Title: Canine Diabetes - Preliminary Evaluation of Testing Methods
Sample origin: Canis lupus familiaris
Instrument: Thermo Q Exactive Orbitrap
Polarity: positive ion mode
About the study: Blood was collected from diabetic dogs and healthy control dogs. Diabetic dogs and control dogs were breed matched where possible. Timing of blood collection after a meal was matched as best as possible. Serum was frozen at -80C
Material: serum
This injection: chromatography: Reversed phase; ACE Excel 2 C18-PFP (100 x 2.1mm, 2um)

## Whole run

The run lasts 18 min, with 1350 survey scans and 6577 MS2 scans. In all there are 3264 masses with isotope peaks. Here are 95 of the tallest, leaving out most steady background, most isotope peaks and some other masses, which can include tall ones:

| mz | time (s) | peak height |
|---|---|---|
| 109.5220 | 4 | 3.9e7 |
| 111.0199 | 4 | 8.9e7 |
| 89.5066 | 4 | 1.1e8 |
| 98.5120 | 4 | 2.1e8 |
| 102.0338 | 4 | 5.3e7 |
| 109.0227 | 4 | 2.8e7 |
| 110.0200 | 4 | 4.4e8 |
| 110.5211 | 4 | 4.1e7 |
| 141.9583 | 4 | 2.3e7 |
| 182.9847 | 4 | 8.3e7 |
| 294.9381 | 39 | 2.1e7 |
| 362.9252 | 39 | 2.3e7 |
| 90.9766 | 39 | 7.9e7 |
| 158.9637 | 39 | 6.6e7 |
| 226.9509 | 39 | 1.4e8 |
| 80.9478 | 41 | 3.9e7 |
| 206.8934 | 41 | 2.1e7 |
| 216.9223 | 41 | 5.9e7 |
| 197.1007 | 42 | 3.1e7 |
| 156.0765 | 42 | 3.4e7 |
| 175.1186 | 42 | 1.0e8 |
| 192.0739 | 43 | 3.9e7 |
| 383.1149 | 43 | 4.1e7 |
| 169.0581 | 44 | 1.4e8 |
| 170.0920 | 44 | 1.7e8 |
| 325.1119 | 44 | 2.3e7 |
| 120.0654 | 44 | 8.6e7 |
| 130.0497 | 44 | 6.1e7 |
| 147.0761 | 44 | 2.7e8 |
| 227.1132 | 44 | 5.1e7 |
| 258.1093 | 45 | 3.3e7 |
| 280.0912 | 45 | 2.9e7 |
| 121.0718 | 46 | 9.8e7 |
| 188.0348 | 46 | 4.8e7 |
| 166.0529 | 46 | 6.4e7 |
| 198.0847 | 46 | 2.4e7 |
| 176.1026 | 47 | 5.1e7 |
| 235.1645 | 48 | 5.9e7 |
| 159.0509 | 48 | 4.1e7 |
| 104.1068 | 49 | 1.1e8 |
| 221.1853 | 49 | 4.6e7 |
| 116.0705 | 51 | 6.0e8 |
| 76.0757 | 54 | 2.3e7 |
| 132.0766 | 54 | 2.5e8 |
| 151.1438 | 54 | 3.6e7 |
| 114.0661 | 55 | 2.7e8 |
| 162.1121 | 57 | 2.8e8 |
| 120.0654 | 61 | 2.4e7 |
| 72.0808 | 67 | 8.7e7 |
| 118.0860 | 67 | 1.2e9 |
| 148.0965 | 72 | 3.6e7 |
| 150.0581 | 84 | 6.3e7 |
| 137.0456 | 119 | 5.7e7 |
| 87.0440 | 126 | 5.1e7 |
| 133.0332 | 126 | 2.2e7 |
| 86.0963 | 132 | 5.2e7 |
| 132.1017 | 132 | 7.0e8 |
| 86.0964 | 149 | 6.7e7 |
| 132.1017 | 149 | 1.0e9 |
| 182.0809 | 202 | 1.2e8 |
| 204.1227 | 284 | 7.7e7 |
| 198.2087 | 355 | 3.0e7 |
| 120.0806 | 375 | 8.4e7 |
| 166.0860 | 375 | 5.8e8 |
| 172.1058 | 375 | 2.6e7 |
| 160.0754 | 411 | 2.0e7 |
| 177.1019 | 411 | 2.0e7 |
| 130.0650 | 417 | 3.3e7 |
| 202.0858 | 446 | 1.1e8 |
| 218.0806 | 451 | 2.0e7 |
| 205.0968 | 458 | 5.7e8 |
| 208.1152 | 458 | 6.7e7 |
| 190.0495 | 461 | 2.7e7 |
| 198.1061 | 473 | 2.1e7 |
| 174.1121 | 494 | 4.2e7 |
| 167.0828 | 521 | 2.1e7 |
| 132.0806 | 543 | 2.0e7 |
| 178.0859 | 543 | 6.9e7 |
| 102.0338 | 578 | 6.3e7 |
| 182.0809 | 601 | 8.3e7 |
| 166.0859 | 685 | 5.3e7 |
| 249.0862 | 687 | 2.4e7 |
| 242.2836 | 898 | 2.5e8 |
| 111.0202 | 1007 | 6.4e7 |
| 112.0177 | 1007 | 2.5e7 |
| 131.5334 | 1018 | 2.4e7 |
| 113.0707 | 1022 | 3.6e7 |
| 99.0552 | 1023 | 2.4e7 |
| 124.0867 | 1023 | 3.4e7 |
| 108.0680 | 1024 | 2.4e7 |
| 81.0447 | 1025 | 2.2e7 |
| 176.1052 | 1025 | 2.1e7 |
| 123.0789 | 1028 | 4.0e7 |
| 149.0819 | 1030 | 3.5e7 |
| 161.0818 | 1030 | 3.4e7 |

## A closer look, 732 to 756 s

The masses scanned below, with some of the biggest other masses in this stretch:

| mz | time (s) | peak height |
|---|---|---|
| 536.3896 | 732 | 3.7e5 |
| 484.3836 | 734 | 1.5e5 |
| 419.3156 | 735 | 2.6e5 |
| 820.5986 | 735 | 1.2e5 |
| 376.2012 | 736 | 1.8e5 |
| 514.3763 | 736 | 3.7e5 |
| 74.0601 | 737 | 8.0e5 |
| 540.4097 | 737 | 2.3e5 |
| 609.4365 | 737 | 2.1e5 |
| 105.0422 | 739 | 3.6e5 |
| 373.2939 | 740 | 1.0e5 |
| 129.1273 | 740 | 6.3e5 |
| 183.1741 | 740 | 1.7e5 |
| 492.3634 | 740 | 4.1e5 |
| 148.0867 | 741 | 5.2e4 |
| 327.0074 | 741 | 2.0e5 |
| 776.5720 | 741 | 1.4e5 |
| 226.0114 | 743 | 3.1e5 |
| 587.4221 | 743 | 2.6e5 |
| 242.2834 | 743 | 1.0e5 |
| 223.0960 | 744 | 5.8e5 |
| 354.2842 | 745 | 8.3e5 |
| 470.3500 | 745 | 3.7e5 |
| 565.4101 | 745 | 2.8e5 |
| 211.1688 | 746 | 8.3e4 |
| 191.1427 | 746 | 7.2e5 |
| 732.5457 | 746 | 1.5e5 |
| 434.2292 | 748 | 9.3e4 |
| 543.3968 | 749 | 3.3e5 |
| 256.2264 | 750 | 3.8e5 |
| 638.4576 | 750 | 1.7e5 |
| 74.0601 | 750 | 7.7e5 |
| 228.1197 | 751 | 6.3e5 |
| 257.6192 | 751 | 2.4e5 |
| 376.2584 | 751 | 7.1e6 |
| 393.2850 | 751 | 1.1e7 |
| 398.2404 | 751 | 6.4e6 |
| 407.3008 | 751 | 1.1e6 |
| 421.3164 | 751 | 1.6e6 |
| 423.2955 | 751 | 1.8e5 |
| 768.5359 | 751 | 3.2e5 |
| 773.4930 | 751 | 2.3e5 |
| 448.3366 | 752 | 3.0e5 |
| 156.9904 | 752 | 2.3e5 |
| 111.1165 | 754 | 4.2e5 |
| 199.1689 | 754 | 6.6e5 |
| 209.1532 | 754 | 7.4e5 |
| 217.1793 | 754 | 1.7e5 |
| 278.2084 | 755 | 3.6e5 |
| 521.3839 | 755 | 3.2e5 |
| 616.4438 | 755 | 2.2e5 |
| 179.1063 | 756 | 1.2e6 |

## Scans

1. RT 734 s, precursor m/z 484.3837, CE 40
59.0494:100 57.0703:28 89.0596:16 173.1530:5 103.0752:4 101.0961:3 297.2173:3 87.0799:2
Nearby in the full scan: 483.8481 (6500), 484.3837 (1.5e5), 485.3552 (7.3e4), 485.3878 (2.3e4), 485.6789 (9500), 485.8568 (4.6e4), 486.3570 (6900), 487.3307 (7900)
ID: Ion formula probably C24H54NO8+. This spectrum alone may not be enough to confirm it. Confidence 0.61.
Peak formulas, by exact mass:
  173.1530 C10H21O2+
  103.0752 C5H11O2+
  89.0596 C4H9O2+
  59.0494 C3H7O+
  57.0703 C4H9+
Chance of each structure for C24H50O8 [M+NH4]+:
  CCCCCCCCCCOCCOCCOCCOCCOCCOCCOCCO, p=0.22
  not listed, p=0.78

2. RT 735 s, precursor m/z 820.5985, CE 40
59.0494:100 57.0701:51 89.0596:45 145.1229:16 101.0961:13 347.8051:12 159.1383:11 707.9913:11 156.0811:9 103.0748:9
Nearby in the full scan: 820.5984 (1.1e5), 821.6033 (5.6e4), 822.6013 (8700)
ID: Ion formula probably C40H86NO15+. Confidence 0.62.
Peak formulas, by exact mass:
  159.1383 C9H19O2+
  156.0811 C11H10N+
  145.1229 C8H17O2+
  103.0748 C5H11O2+
  101.0961 C6H13O+
  89.0596 C4H9O2+
  59.0494 C3H7O+
  57.0701 C4H9+

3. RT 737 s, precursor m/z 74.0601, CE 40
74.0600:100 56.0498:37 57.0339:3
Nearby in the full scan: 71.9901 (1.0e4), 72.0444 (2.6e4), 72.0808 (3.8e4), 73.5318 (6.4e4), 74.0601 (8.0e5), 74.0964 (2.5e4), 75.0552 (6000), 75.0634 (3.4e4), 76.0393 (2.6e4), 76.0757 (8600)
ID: Tentatively Aminoacetone, CC(=O)CN (C3H7NO, [M+H]+). Confidence 0.52.
Peak formulas, by exact mass:
  74.0600 C3H8NO+ precursor
  57.0339 C3H5O+
  56.0498 C3H6N+
Chance of each structure for C3H7NO [M+H]+:
  Aminoacetone, CC(=O)CN, p=0.52
  not listed, p=0.48

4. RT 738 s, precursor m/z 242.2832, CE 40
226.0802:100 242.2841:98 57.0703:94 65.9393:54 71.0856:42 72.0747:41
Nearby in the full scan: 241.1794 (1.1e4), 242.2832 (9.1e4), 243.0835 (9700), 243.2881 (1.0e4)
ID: Ion formula probably C16H36N+.

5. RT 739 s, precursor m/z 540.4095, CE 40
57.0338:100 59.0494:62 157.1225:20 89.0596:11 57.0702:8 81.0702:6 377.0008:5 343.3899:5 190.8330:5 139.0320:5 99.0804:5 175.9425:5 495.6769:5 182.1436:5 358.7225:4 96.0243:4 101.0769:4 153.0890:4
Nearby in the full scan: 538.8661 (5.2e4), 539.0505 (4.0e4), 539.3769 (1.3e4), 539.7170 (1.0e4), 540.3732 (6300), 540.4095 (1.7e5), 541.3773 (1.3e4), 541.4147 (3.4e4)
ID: C27H58NO9+; most likely C27H54O9 as [M+NH4]+. No structure assigned. A better scan would help confirm this. Confidence 0.84.
Peak formulas, by exact mass:
  157.1225 C9H17O2+
  99.0804 C6H11O+
  89.0596 C4H9O2+
  81.0702 C6H9+
  59.0494 C3H7O+
  57.0702 C4H9+
  57.0338 C3H5O+
Chance of each structure for C27H54O9 [M+NH4]+:
  C=CCOCC(C)OCC(C)OCC(C)OCC(C)OCC(C)OCC(C)OCC(C)OCC(C)O (in silico), p=0.16
  not listed, p=0.84

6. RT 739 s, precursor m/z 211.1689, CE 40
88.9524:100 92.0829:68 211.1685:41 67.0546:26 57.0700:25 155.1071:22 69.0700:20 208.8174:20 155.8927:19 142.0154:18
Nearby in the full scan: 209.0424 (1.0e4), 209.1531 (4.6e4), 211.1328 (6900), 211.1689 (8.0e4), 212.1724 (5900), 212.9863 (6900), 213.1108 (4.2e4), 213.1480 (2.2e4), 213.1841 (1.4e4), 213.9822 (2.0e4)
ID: Ion formula probably C13H23O2+. Much of the strong signal is not assigned to this ion.

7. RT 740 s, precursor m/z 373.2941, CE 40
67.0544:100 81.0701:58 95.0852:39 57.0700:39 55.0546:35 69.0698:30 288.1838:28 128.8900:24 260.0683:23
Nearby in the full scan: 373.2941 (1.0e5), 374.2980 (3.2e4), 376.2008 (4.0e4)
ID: Ion formula probably C21H41O5+.
Peak formulas, by exact mass:
  95.0852 C7H11+
  81.0701 C6H9+
  69.0698 C5H9+
  67.0544 C5H7+
  57.0700 C4H9+
  55.0546 C4H7+

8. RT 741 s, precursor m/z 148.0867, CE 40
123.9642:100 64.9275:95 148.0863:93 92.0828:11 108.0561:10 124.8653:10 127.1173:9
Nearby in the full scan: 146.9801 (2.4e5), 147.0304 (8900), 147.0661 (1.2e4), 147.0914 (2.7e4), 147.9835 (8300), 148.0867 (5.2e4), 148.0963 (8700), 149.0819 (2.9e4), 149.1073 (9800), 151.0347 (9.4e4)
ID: Likely inorganic or metal-containing ion. A better scan would help confirm this. Confidence 0.78.

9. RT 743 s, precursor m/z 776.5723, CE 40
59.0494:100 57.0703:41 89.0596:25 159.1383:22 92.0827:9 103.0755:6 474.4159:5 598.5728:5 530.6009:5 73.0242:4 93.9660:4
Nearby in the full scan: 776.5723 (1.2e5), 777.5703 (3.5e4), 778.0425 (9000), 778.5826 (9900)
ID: C38H82NO14+; most likely C38H78O14 as [M+NH4]+. No structure assigned. A better scan would help confirm this. Confidence 0.74.
Peak formulas, by exact mass:
  159.1383 C9H19O2+
  103.0755 C5H11O2+
  89.0596 C4H9O2+
  59.0494 C3H7O+
  57.0703 C4H9+

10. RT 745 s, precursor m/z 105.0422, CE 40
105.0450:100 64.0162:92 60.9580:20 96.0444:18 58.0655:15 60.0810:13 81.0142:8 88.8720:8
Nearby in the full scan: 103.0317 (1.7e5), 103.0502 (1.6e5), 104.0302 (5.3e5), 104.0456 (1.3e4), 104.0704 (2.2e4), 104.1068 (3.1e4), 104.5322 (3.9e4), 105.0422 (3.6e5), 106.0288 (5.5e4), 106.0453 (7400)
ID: No confident formula. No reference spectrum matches.

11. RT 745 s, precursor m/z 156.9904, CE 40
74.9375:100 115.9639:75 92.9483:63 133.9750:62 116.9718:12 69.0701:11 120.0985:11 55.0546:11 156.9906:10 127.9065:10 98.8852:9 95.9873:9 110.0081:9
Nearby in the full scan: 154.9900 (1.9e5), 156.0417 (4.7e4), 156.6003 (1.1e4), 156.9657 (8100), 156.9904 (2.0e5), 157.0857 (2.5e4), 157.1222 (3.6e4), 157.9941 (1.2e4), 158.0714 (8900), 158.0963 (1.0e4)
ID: Likely inorganic or metal-containing ion. Confidence 0.80.

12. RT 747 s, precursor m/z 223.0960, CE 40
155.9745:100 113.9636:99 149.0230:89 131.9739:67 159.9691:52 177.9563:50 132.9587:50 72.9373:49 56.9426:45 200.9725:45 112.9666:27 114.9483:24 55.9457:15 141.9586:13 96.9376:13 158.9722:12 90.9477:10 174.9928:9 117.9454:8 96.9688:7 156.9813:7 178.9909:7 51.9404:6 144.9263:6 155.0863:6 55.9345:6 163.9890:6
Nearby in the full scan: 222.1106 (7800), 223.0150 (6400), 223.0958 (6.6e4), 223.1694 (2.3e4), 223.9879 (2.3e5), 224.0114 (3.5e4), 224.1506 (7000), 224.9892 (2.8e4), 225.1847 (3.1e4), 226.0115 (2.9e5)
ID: C12H15O4+; most likely C12H14O4 as [M+H]+. No structure assigned. Much of the strong signal is not assigned to this ion.

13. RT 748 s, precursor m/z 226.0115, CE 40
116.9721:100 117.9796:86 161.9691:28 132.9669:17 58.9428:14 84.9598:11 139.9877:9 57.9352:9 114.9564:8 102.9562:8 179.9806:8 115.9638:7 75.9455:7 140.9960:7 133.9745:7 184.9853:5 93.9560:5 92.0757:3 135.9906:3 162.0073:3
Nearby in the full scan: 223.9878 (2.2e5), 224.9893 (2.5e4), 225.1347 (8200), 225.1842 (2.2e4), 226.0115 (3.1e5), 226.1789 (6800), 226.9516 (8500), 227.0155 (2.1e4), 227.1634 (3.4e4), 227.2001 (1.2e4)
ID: Likely inorganic or metal-containing ion. Confidence 0.80.

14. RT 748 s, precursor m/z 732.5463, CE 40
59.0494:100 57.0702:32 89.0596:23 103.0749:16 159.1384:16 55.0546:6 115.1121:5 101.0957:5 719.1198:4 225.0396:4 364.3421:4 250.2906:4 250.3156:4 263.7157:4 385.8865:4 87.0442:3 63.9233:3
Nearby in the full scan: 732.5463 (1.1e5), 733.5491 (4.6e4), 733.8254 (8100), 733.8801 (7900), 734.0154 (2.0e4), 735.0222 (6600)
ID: C36H78NO13+; most likely C36H74O13 as [M+NH4]+. No structure assigned. Confidence 0.89.
Peak formulas, by exact mass:
  225.0396 C10H9O6+
  159.1384 C9H19O2+
  115.1121 C7H15O+
  103.0749 C5H11O2+
  101.0957 C6H13O+
  89.0596 C4H9O2+
  59.0494 C3H7O+
  57.0702 C4H9+
  55.0546 C4H7+

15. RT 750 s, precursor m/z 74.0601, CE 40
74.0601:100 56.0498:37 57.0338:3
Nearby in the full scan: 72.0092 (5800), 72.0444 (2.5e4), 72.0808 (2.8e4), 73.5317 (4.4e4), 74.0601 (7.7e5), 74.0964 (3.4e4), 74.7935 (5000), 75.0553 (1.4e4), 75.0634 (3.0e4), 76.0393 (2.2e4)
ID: Tentatively Aminoacetone, CC(=O)CN (C3H7NO, [M+H]+). Confidence 0.52.
Peak formulas, by exact mass:
  74.0601 C3H8NO+ precursor
  57.0338 C3H5O+
  56.0498 C3H6N+
Chance of each structure for C3H7NO [M+H]+:
  Aminoacetone, CC(=O)CN, p=0.52
  not listed, p=0.48

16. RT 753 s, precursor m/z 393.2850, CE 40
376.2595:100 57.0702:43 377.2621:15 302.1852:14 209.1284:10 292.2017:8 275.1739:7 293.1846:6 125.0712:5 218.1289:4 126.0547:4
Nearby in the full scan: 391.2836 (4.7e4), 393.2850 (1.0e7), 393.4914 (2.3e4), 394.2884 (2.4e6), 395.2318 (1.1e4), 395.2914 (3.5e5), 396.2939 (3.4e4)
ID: Tentatively CC(C)(C)C(=O)Nc1cc(NC(=O)C(C)(C)C)cc(NC(=O)C(C)(C)C)c1 (C21H33N3O3, [M+NH4]+). Confidence 0.64. Class: Benzene and substituted derivatives.
Peak formulas, by exact mass:
  376.2595 C21H34N3O3+
  292.2017 C16H26N3O2+
  218.1289 C12H16N3O+
  209.1284 C11H17N2O2+
  125.0712 C6H9N2O+
  57.0702 C4H9+
Chance of each structure for C21H33N3O3 [M+NH4]+:
  CC(C)(C)C(=O)Nc1cc(NC(=O)C(C)(C)C)cc(NC(=O)C(C)(C)C)c1, p=0.64
  N-[3,5-bis(2-methylbutanoylamino)phenyl]-2-methylbutanamide, CCC(C)C(=O)Nc1cc(NC(=O)C(C)CC)cc(NC(=O)C(C)CC)c1, p=0.05
  not listed, p=0.31

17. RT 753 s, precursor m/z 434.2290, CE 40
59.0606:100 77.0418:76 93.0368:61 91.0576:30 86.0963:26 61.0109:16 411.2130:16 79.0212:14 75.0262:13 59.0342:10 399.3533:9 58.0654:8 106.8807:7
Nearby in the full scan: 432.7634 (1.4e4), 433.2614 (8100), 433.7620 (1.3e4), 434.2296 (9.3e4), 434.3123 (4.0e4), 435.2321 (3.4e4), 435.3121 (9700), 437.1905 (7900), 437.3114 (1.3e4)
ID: Candidate ion formulas, none certain: C23H36N3OS2+ 0.30. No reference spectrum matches.

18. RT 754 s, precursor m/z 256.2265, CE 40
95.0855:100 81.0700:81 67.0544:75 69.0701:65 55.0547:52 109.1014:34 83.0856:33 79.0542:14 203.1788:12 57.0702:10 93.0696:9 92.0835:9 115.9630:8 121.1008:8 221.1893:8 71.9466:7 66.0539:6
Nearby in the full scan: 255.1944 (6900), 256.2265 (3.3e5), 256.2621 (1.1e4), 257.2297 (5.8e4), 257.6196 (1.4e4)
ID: C15H30NO2+; most likely C15H26O2 as [M+NH4]+. No structure assigned. Confidence 0.81.
Peak formulas, by exact mass:
  221.1893 C15H25O+
  203.1788 C15H23+
  121.1008 C9H13+
  109.1014 C8H13+
  95.0855 C7H11+
  93.0696 C7H9+
  83.0856 C6H11+
  81.0700 C6H9+
  79.0542 C6H7+
  69.0701 C5H9+
  67.0544 C5H7+
  57.0702 C4H9+
  55.0547 C4H7+

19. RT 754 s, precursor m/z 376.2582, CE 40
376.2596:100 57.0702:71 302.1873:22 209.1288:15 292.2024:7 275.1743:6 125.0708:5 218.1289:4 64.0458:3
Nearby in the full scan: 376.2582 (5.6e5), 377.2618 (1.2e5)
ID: Comes out with scan 16, and together they fit one molecule, C21H33N3O3, as [M+NH4]+ there and [M+H]+ here. The ion is then C21H34N3O3+.
Peak formulas, by exact mass:
  376.2596 C21H34N3O3+ precursor
  292.2024 C16H26N3O2+
  275.1743 C16H23N2O2+
  218.1289 C12H16N3O+
  209.1288 C11H17N2O2+
  125.0708 C6H9N2O+
  57.0702 C4H9+

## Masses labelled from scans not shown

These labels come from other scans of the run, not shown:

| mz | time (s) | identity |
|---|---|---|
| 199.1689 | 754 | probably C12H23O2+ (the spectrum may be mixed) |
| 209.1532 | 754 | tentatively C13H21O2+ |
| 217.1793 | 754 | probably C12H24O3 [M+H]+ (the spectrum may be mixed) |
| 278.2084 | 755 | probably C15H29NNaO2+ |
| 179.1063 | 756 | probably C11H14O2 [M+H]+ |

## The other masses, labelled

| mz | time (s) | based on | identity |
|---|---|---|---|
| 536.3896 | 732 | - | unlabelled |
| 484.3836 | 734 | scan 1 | tentatively C24H54NO8+ |
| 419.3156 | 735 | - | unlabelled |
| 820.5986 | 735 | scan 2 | tentatively C40H86NO15+ |
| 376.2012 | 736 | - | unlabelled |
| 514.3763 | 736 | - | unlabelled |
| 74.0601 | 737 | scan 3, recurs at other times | tentatively Aminoacetone, C3H7NO [M+H]+ (perhaps background, or a peak's tail) |
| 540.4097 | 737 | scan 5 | probably C27H54O9 [M+NH4]+ |
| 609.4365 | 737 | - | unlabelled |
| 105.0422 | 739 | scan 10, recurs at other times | unlabelled (perhaps background, or a peak's tail) |
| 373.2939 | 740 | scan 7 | tentatively C21H41O5+ |
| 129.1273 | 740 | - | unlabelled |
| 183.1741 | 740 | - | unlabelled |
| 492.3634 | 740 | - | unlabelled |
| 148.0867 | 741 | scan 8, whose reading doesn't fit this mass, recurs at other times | unlabelled (perhaps background, or a peak's tail) |
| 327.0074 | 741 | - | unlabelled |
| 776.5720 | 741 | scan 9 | probably C38H78O14 [M+NH4]+ |
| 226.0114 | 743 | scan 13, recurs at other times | probably an inorganic or metal-containing ion (perhaps background, or a peak's tail) |
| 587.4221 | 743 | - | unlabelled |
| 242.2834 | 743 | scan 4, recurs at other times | tentatively C16H36N+ (perhaps background, or a peak's tail) |
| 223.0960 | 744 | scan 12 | probably C12H14O4 [M+H]+ (the spectrum may be mixed) |
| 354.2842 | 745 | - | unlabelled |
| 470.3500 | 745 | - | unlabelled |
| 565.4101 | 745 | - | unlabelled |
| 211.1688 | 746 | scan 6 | tentatively C13H23O2+ (the spectrum may be mixed) |
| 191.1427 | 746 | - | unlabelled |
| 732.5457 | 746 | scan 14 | probably C36H74O13 [M+NH4]+ |
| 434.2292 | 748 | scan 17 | unlabelled |
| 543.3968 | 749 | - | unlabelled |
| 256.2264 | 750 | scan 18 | probably C15H26O2 [M+NH4]+ |
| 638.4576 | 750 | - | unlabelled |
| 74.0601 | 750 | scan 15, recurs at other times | tentatively Aminoacetone, C3H7NO [M+H]+ (perhaps background, or a peak's tail) |
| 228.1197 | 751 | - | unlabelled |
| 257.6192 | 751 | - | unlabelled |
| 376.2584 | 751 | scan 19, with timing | probably [M+H]+ of the molecule that gives 393.2850 (C21H33N3O3), usually a lab contaminant |
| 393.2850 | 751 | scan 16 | tentatively CC(C)(C)C(=O)Nc1cc(NC(=O)C(C)(C)C)cc(NC(=O)C(C)(C)C)c1, C21H33N3O3 [M+NH4]+, usually a lab contaminant |
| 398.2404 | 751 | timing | probably [M+Na]+ of the molecule that gives 393.2850 (C21H33N3O3), usually a lab contaminant |
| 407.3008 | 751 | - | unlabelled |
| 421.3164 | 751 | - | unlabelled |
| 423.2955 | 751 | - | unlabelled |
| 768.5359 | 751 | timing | probably [2M+NH4]+ of the molecule that gives 393.2850 (C21H33N3O3), usually a lab contaminant |
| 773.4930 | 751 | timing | probably [2M+Na]+ of the molecule that gives 393.2850 (C21H33N3O3), usually a lab contaminant |
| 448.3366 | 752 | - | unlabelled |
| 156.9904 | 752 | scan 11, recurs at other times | probably an inorganic or metal-containing ion (perhaps background, or a peak's tail) |
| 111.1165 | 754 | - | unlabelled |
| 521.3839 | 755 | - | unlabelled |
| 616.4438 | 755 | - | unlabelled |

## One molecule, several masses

- At 751 s, 5 masses probably come from one molecule, tentatively CC(C)(C)C(=O)Nc1cc(NC(=O)C(C)(C)C)cc(NC(=O)C(C)(C)C)c1 (C21H33N3O3), usually a lab contaminant: 393.2850 [M+NH4]+, 376.2584 [M+H]+, 398.2404 [M+Na]+, 773.4930 [2M+Na]+ and 768.5359 [2M+NH4]+.